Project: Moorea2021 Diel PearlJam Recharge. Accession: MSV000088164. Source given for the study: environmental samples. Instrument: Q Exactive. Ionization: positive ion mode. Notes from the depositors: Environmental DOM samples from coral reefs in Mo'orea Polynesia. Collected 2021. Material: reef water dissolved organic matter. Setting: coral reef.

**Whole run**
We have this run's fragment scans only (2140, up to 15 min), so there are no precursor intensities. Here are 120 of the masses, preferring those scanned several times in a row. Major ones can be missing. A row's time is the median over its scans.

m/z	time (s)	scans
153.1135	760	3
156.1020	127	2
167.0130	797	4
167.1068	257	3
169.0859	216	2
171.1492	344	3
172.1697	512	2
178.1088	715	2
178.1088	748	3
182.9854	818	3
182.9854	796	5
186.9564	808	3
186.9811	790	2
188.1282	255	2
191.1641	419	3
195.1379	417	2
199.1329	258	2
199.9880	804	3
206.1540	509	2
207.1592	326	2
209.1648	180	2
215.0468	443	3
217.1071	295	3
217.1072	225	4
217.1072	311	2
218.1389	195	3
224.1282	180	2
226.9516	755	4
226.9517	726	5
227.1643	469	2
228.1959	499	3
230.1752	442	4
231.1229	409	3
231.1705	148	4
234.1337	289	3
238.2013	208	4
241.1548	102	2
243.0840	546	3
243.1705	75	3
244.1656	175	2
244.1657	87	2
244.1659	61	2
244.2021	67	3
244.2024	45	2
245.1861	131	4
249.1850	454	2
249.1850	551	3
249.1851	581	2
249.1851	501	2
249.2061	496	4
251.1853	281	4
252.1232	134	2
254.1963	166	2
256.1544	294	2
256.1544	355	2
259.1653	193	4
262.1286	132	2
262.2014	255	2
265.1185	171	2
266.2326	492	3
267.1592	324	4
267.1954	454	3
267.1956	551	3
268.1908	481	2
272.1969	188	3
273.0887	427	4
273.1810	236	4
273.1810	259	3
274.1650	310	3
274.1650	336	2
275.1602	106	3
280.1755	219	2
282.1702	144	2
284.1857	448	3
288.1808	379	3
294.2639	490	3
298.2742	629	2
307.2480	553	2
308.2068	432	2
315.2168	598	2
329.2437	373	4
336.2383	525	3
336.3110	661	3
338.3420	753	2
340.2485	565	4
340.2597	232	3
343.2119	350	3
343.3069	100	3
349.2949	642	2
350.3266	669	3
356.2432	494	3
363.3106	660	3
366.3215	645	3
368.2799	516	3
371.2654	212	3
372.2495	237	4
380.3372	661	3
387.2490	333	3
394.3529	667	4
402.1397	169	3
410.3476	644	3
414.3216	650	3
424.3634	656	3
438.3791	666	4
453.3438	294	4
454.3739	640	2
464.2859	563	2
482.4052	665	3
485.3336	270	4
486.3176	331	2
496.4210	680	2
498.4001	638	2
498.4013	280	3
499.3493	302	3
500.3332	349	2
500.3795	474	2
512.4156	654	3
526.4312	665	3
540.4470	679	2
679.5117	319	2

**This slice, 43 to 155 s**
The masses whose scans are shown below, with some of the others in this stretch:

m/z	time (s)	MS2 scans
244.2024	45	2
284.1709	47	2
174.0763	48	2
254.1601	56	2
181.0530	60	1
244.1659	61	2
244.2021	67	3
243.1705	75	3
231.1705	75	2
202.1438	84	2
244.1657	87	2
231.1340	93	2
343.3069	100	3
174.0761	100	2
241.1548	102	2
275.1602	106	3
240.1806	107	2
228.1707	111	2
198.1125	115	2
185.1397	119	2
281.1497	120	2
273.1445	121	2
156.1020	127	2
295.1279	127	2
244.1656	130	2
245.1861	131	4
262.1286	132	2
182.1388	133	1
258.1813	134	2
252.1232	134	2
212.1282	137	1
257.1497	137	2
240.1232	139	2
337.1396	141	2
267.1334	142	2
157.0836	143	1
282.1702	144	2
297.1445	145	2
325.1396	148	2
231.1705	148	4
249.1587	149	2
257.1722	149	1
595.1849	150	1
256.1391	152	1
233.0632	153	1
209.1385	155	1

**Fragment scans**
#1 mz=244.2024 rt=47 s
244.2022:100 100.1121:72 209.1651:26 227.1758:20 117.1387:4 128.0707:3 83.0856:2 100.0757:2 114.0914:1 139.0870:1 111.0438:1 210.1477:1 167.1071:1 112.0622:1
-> Tentatively N'-(6-aminohexyl)hexanediamide, NCCCCCCNC(=O)CCCCC(N)=O (C12H25N3O2, [M+H]+).
Annotated peaks:
- 100.1121: C6H14N+ (loss of C6H12N2O2)
- 117.1387: C6H17N2+ (loss of C6H9NO2)
- 128.0707: C6H10NO2+ (loss of C6H16N2)
- 209.1651: C12H21N2O+ (loss of H2O + NH3)
- 227.1758: C12H23N2O2+ (loss of NH3)
- 244.2022: C12H26N3O2+ precursor
Chance of each structure for C12H25N3O2 [M+H]+:
- N'-(6-aminohexyl)hexanediamide, NCCCCCCNC(=O)CCCCC(N)=O 52%
- none of these 48%

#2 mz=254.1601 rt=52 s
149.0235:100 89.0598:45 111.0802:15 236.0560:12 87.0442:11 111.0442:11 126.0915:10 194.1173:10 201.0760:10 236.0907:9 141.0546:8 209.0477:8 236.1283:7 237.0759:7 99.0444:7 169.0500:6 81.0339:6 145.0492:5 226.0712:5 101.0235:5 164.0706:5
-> Fragments with one fitting formula: 89.0598 C4H9O2+. Possible markers: 89.0598 (polyethylene glycol unit). No confident formula. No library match.

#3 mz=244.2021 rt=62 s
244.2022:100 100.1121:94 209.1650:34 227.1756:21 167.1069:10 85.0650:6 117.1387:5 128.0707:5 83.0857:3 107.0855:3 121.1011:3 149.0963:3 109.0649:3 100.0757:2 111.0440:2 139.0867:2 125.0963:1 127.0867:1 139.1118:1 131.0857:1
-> Tentatively N'-(6-aminohexyl)hexanediamide, NCCCCCCNC(=O)CCCCC(N)=O (C12H25N3O2, [M+H]+).
Annotated peaks:
- 85.0650: C5H9O+ (loss of C7H17N3O)
- 100.1121: C6H14N+ (loss of C6H12N2O2)
- 117.1387: C6H17N2+ (loss of C6H9NO2)
- 128.0707: C6H10NO2+ (loss of C6H16N2)
- 209.1650: C12H21N2O+ (loss of H2O + NH3)
- 227.1756: C12H23N2O2+ (loss of NH3)
- 244.2022: C12H26N3O2+ precursor
Chance of each structure for C12H25N3O2 [M+H]+:
- N'-(6-aminohexyl)hexanediamide, NCCCCCCNC(=O)CCCCC(N)=O 51%
- none of these 49%

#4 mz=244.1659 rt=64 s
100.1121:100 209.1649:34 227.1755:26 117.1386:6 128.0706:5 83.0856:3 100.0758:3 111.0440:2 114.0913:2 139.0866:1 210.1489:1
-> Ion formula probably C11H22N3O3+. A better scan would help confirm this.
Annotated peaks:
- 100.1121: C6H14N+ (loss of C5H8N2O3)
- 117.1386: C6H17N2+ (loss of C5H5NO3)
- 128.0706: C6H10NO2+ (loss of C5H12N2O)

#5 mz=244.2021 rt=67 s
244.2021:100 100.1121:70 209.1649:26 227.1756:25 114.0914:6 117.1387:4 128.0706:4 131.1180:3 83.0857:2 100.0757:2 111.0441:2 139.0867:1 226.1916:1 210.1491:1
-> Tentatively N'-(6-aminohexyl)hexanediamide, NCCCCCCNC(=O)CCCCC(N)=O (C12H25N3O2, [M+H]+).
Annotated peaks:
- 100.1121: C6H14N+ (loss of C6H12N2O2)
- 114.0914: C6H12NO+ (loss of C6H14N2O)
- 117.1387: C6H17N2+ (loss of C6H9NO2)
- 128.0706: C6H10NO2+ (loss of C6H16N2)
- 209.1649: C12H21N2O+ (loss of H2O + NH3)
- 227.1756: C12H23N2O2+ (loss of NH3)
- 244.2021: C12H26N3O2+ precursor
Chance of each structure for C12H25N3O2 [M+H]+:
- N'-(6-aminohexyl)hexanediamide, NCCCCCCNC(=O)CCCCC(N)=O 52%
- none of these 48%

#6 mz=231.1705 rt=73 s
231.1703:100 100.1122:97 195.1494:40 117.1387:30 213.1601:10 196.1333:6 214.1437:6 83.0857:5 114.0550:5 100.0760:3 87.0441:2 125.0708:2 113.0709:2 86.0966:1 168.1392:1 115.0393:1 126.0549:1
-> [M+H]+ of C11H22N2O3, probably 5-(6-aminohexylamino)-5-oxopentanoic acid, NCCCCCCNC(=O)CCCC(=O)O.
Annotated peaks:
- 83.0857: C6H11+ (loss of C5H12N2O3)
- 100.1122: C6H14N+ (*CCCCCCN)
- 114.0550: C5H8NO2+ (loss of C6H15NO)
- 117.1387: C6H17N2+ (*NCCCCCCN)
- 195.1494: C11H19N2O+ (loss of 2 H2O)
- 196.1333: C11H18NO2+ (loss of H2O + NH3)
- 213.1601: C11H21N2O2+ (loss of H2O)
- 214.1437: C11H20NO3+ (loss of NH3)
- 231.1703: C11H23N2O3+ precursor
Chance of each structure for C11H22N2O3 [M+H]+:
- 5-(6-aminohexylamino)-5-oxopentanoic acid, NCCCCCCNC(=O)CCCC(=O)O 72%
- none of these 28%

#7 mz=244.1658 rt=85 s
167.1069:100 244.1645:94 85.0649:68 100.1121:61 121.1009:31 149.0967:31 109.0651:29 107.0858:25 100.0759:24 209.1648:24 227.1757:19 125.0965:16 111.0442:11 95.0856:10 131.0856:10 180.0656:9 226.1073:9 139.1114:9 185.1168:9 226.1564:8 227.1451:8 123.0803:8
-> Ion formula probably C11H22N3O3+.
Annotated peaks:
- 85.0649: C5H9O+ (loss of C6H13N3O2)
- 95.0856: C7H11+ (loss of C4H11N3O3)
- 100.0759: C5H10NO+ (loss of C6H12N2O2)
- 100.1121: C6H14N+ (loss of C5H8N2O3)
- 107.0858: C8H11+ (loss of C3H11N3O3)
- 109.0651: C7H9O+ (loss of C4H13N3O2)
- 111.0442: C6H7O2+ (loss of C5H15N3O)
- 121.1009: C9H13+ (loss of C2H9N3O3)
- 123.0803: C8H11O+ (loss of C3H11N3O2)
- 125.0965: C8H13O+ (loss of C3H9N3O2)
- 131.0856: C10H11+
- 139.1114: C9H15O+ (loss of C2H7N3O2)
- 149.0967: C10H13O+
- 167.1069: C10H15O2+ (loss of CH7N3O)
- 185.1168: C10H17O3+ (loss of CH5N3)
- 244.1645: C11H22N3O3+ precursor

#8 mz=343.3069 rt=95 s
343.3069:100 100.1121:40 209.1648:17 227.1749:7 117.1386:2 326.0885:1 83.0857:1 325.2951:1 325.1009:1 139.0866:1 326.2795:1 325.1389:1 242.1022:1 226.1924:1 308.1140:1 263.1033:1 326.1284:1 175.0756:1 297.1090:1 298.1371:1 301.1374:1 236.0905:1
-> Tentatively N,N'-bis(6-aminohexyl)hexanediamide, NCCCCCCNC(=O)CCCCC(=O)NCCCCCCN (C18H38N4O2, [M+H]+).
Annotated peaks:
- 100.1121: C6H14N+
- 227.1749: C12H23N2O2+ (loss of C6H16N2)
- 343.3069: C18H39N4O2+ precursor
Chance of each structure for C18H38N4O2 [M+H]+:
- N,N'-bis(6-aminohexyl)hexanediamide, NCCCCCCNC(=O)CCCCC(=O)NCCCCCCN 57%
- none of these 43%

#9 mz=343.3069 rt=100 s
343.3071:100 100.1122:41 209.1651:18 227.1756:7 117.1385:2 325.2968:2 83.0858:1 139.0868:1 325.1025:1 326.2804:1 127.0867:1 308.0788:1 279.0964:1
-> Tentatively N,N'-bis(6-aminohexyl)hexanediamide, NCCCCCCNC(=O)CCCCC(=O)NCCCCCCN (C18H38N4O2, [M+H]+).
Annotated peaks:
- 100.1122: C6H14N+
- 227.1756: C12H23N2O2+ (loss of C6H16N2)
- 343.3071: C18H39N4O2+ precursor
Chance of each structure for C18H38N4O2 [M+H]+:
- N,N'-bis(6-aminohexyl)hexanediamide, NCCCCCCNC(=O)CCCCC(=O)NCCCCCCN 58%
- none of these 42%

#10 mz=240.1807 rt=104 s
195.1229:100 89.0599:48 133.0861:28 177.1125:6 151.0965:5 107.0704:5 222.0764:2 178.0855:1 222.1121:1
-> [M+NH4]+ of C10H22O5, probably 3,6,9,12-Tetraoxatetradecan-1-ol, CCOCCOCCOCCOCCO.
Annotated peaks:
- 89.0599: C4H9O2+
- 107.0704: C4H11O3+ (*OCCOCCO)
- 151.0965: C6H15O4+ (*OCCOCCOCCO)
- 177.1125: C8H17O4+
- 195.1229: C8H19O5+ (loss of C2H7N)
Chance of each structure for C10H22O5 [M+NH4]+:
- 3,6,9,12-Tetraoxatetradecan-1-ol, CCOCCOCCOCCOCCO 73%
- none of these 27%

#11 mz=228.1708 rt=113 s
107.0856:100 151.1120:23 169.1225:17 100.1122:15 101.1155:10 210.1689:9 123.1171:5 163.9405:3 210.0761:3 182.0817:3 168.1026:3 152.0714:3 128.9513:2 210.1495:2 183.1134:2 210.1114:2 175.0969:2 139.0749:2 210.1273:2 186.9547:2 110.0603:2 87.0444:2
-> Fragments with one fitting formula: 169.1225 C10H17O2+, 151.1120 C10H15O+, 123.1171 C9H15+, 107.0856 C8H11+, 100.1122 C6H14N+. Tentative formulas, best first: C11H22N3O2+, score 0.37. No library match.

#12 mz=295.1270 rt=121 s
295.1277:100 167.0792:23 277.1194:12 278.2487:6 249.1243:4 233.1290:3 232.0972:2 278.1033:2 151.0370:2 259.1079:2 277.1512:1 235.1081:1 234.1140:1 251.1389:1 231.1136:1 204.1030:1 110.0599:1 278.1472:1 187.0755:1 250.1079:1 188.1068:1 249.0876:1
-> Ion formula C12H20N2NaO5+; adduct and structure open. Another ion of the same compound would help confirm this.

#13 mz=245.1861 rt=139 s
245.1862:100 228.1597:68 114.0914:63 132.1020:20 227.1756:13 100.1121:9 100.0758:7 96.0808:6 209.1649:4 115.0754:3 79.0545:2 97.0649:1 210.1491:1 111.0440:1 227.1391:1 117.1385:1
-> [M+H]+ of C12H24N2O3, probably N-(6-aminohexanoyl)-6-aminohexanoic acid, NCCCCCC(=O)NCCCCCC(=O)O.
Annotated peaks:
- 96.0808: C6H10N+ (loss of C6H15NO3)
- 100.0758: C5H10NO+ (loss of C7H15NO2)
- 100.1121: C6H14N+ (loss of C6H11NO3)
- 114.0914: C6H12NO+ (*C(=O)CCCCCN)
- 115.0754: C6H11O2+ (*CCCCCC(=O)O)
- 132.1020: C6H14NO2+ (*NCCCCCC(=O)O)
- 209.1649: C12H21N2O+ (loss of 2 H2O)
- 227.1756: C12H23N2O2+ (loss of H2O)
- 228.1597: C12H22NO3+ (loss of NH3)
- 245.1862: C12H25N2O3+ precursor
Chance of each structure for C12H24N2O3 [M+H]+:
- N-(6-aminohexanoyl)-6-aminohexanoic acid, NCCCCCC(=O)NCCCCCC(=O)O 74%
- none of these 26%

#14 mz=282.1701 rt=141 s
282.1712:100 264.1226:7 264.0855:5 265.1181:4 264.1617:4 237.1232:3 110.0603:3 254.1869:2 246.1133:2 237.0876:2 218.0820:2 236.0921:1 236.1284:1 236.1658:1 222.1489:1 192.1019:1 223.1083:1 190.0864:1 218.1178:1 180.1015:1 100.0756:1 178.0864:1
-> C15H24NO4+; most likely C15H23NO4 as [M+H]+. No structure assigned.

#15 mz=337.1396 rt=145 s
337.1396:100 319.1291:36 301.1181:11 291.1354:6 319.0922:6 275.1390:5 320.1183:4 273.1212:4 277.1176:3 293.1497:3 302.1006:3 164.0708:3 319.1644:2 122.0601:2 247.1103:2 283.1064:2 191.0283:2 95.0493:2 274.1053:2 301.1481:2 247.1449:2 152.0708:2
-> C16H21N2O6+; most likely C16H20N2O6 as [M+H]+. No structure assigned.
Annotated peaks:
- 95.0493: C6H7O+
- 122.0601: C7H8NO+
- 152.0708: C8H10NO2+ (loss of C8H11NO4)
- 164.0708: C9H10NO2+ (loss of C7H11NO4)
- 247.1449: C14H19N2O2+ (loss of C2H2O4)
- 273.1212: C12H19NO6+•
- 275.1390: C15H19N2O3+ (loss of CH2O3)
- 277.1176: C14H17N2O4+ (loss of C2H4O2)
- 293.1497: C15H21N2O4+ (loss of CO2)
- 301.1181: C16H17N2O4+ (loss of 2 H2O)
- 319.1291: C16H19N2O5+ (loss of H2O)
- 337.1396: C16H21N2O6+ precursor

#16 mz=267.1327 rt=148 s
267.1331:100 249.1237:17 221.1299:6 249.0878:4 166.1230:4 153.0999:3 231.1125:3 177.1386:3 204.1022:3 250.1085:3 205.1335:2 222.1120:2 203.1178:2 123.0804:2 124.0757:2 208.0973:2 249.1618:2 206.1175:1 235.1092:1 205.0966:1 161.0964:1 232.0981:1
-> Ion formula probably C11H20N2NaO4+. Another ion of the same compound would help confirm this.

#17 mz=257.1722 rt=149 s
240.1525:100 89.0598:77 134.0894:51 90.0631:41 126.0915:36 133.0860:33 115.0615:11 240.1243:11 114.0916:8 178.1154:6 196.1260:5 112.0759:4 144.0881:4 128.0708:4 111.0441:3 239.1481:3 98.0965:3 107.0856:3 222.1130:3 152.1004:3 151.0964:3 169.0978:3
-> Fragments with one fitting formula: 133.0860 C6H13O3+, 89.0598 C4H9O2+. Possible markers: 133.0860 (polyethylene glycol unit), 89.0598 (polyethylene glycol unit). No confident formula. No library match.

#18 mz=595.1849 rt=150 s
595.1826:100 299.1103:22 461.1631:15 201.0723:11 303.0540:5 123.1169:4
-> C22H36NaO17+; most likely C22H36O17 as [M+Na]+. No structure assigned. A better scan would help confirm this.
Annotated peaks:
- 123.1169: C9H15+
- 299.1103: C12H20NaO7+
- 461.1631: C18H30NaO12+ (loss of C4H6O5)
- 595.1826: C22H36NaO17+ precursor

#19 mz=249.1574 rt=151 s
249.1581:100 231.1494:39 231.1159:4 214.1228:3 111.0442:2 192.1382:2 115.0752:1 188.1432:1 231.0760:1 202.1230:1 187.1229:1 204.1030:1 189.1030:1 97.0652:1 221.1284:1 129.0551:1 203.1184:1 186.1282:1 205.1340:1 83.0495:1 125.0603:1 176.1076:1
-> Ion formula C12H22N2NaO2+; adduct and structure open. Another ion of the same compound would help confirm this.

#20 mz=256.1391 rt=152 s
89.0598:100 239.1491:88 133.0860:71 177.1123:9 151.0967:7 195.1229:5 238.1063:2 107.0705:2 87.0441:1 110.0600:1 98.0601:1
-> C9H22NO7+; most likely C9H18O7 as [M+NH4]+. No structure assigned.
Annotated peaks:
- 89.0598: C4H9O2+ (loss of C5H13NO5)
- 133.0860: C6H13O3+ (loss of C3H9NO4)
- 151.0967: C6H15O4+ (loss of C3H7NO3)
- 177.1123: C8H17O4+ (loss of CH5NO3)
- 195.1229: C8H19O5+ (loss of CH3NO2)
Chance of each structure for C9H18O7 [M+NH4]+:
- O=C(O)OCCOCCOCCOCCO 47%
- none of these 53%

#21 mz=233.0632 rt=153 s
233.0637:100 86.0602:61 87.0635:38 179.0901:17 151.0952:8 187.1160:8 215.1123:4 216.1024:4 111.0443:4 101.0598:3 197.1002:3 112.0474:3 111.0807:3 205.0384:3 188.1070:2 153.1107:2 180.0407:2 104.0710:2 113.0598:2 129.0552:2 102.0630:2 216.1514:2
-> Fragments with one fitting formula: 101.0598 C5H9O2+, 86.0602 C4H8NO+. No confident formula. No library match.

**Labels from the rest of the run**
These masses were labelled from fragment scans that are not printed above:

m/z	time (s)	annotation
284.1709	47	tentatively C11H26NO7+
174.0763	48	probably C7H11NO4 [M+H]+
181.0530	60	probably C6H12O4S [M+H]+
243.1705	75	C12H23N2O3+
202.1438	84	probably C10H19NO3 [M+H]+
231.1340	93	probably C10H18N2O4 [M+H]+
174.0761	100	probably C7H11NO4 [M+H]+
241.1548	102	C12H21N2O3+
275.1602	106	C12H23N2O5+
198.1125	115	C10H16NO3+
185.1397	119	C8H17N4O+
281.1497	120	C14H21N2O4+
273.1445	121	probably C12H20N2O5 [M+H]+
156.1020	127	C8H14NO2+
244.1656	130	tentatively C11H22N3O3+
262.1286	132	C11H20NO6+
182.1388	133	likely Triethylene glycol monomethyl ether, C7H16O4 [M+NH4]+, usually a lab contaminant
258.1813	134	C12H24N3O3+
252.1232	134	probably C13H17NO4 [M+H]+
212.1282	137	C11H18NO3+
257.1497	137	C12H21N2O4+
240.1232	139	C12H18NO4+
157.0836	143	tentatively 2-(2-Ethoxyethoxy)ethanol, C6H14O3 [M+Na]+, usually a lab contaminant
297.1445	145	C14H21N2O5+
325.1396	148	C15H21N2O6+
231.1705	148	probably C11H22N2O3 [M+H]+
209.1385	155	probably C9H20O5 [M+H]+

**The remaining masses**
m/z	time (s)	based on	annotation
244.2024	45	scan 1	tentatively N'-(6-aminohexyl)hexanediamide, C12H25N3O2 [M+H]+, usually a lab contaminant
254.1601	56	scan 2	not assigned
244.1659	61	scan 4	tentatively C11H22N3O3+
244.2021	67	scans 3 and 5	tentatively N'-(6-aminohexyl)hexanediamide, C12H25N3O2 [M+H]+, usually a lab contaminant
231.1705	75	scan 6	likely 5-(6-aminohexylamino)-5-oxopentanoic acid, C11H22N2O3 [M+H]+
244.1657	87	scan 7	tentatively C11H22N3O3+
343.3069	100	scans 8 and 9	tentatively N,N'-bis(6-aminohexyl)hexanediamide, C18H38N4O2 [M+H]+, usually a lab contaminant
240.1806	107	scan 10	likely 3,6,9,12-Tetraoxatetradecan-1-ol, C10H22O5 [M+NH4]+, usually a lab contaminant
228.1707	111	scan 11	not assigned
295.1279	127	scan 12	probably C12H20N2NaO5+
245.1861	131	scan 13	likely N-(6-aminohexanoyl)-6-aminohexanoic acid, C12H24N2O3 [M+H]+, usually a lab contaminant
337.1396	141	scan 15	probably C16H20N2O6 [M+H]+
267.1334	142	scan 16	tentatively C11H20N2NaO4+
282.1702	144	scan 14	probably C15H23NO4 [M+H]+
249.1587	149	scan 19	probably C12H22N2NaO2+
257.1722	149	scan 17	not assigned
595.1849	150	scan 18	probably C22H36O17 [M+Na]+
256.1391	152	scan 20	probably C9H18O7 [M+NH4]+
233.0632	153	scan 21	not assigned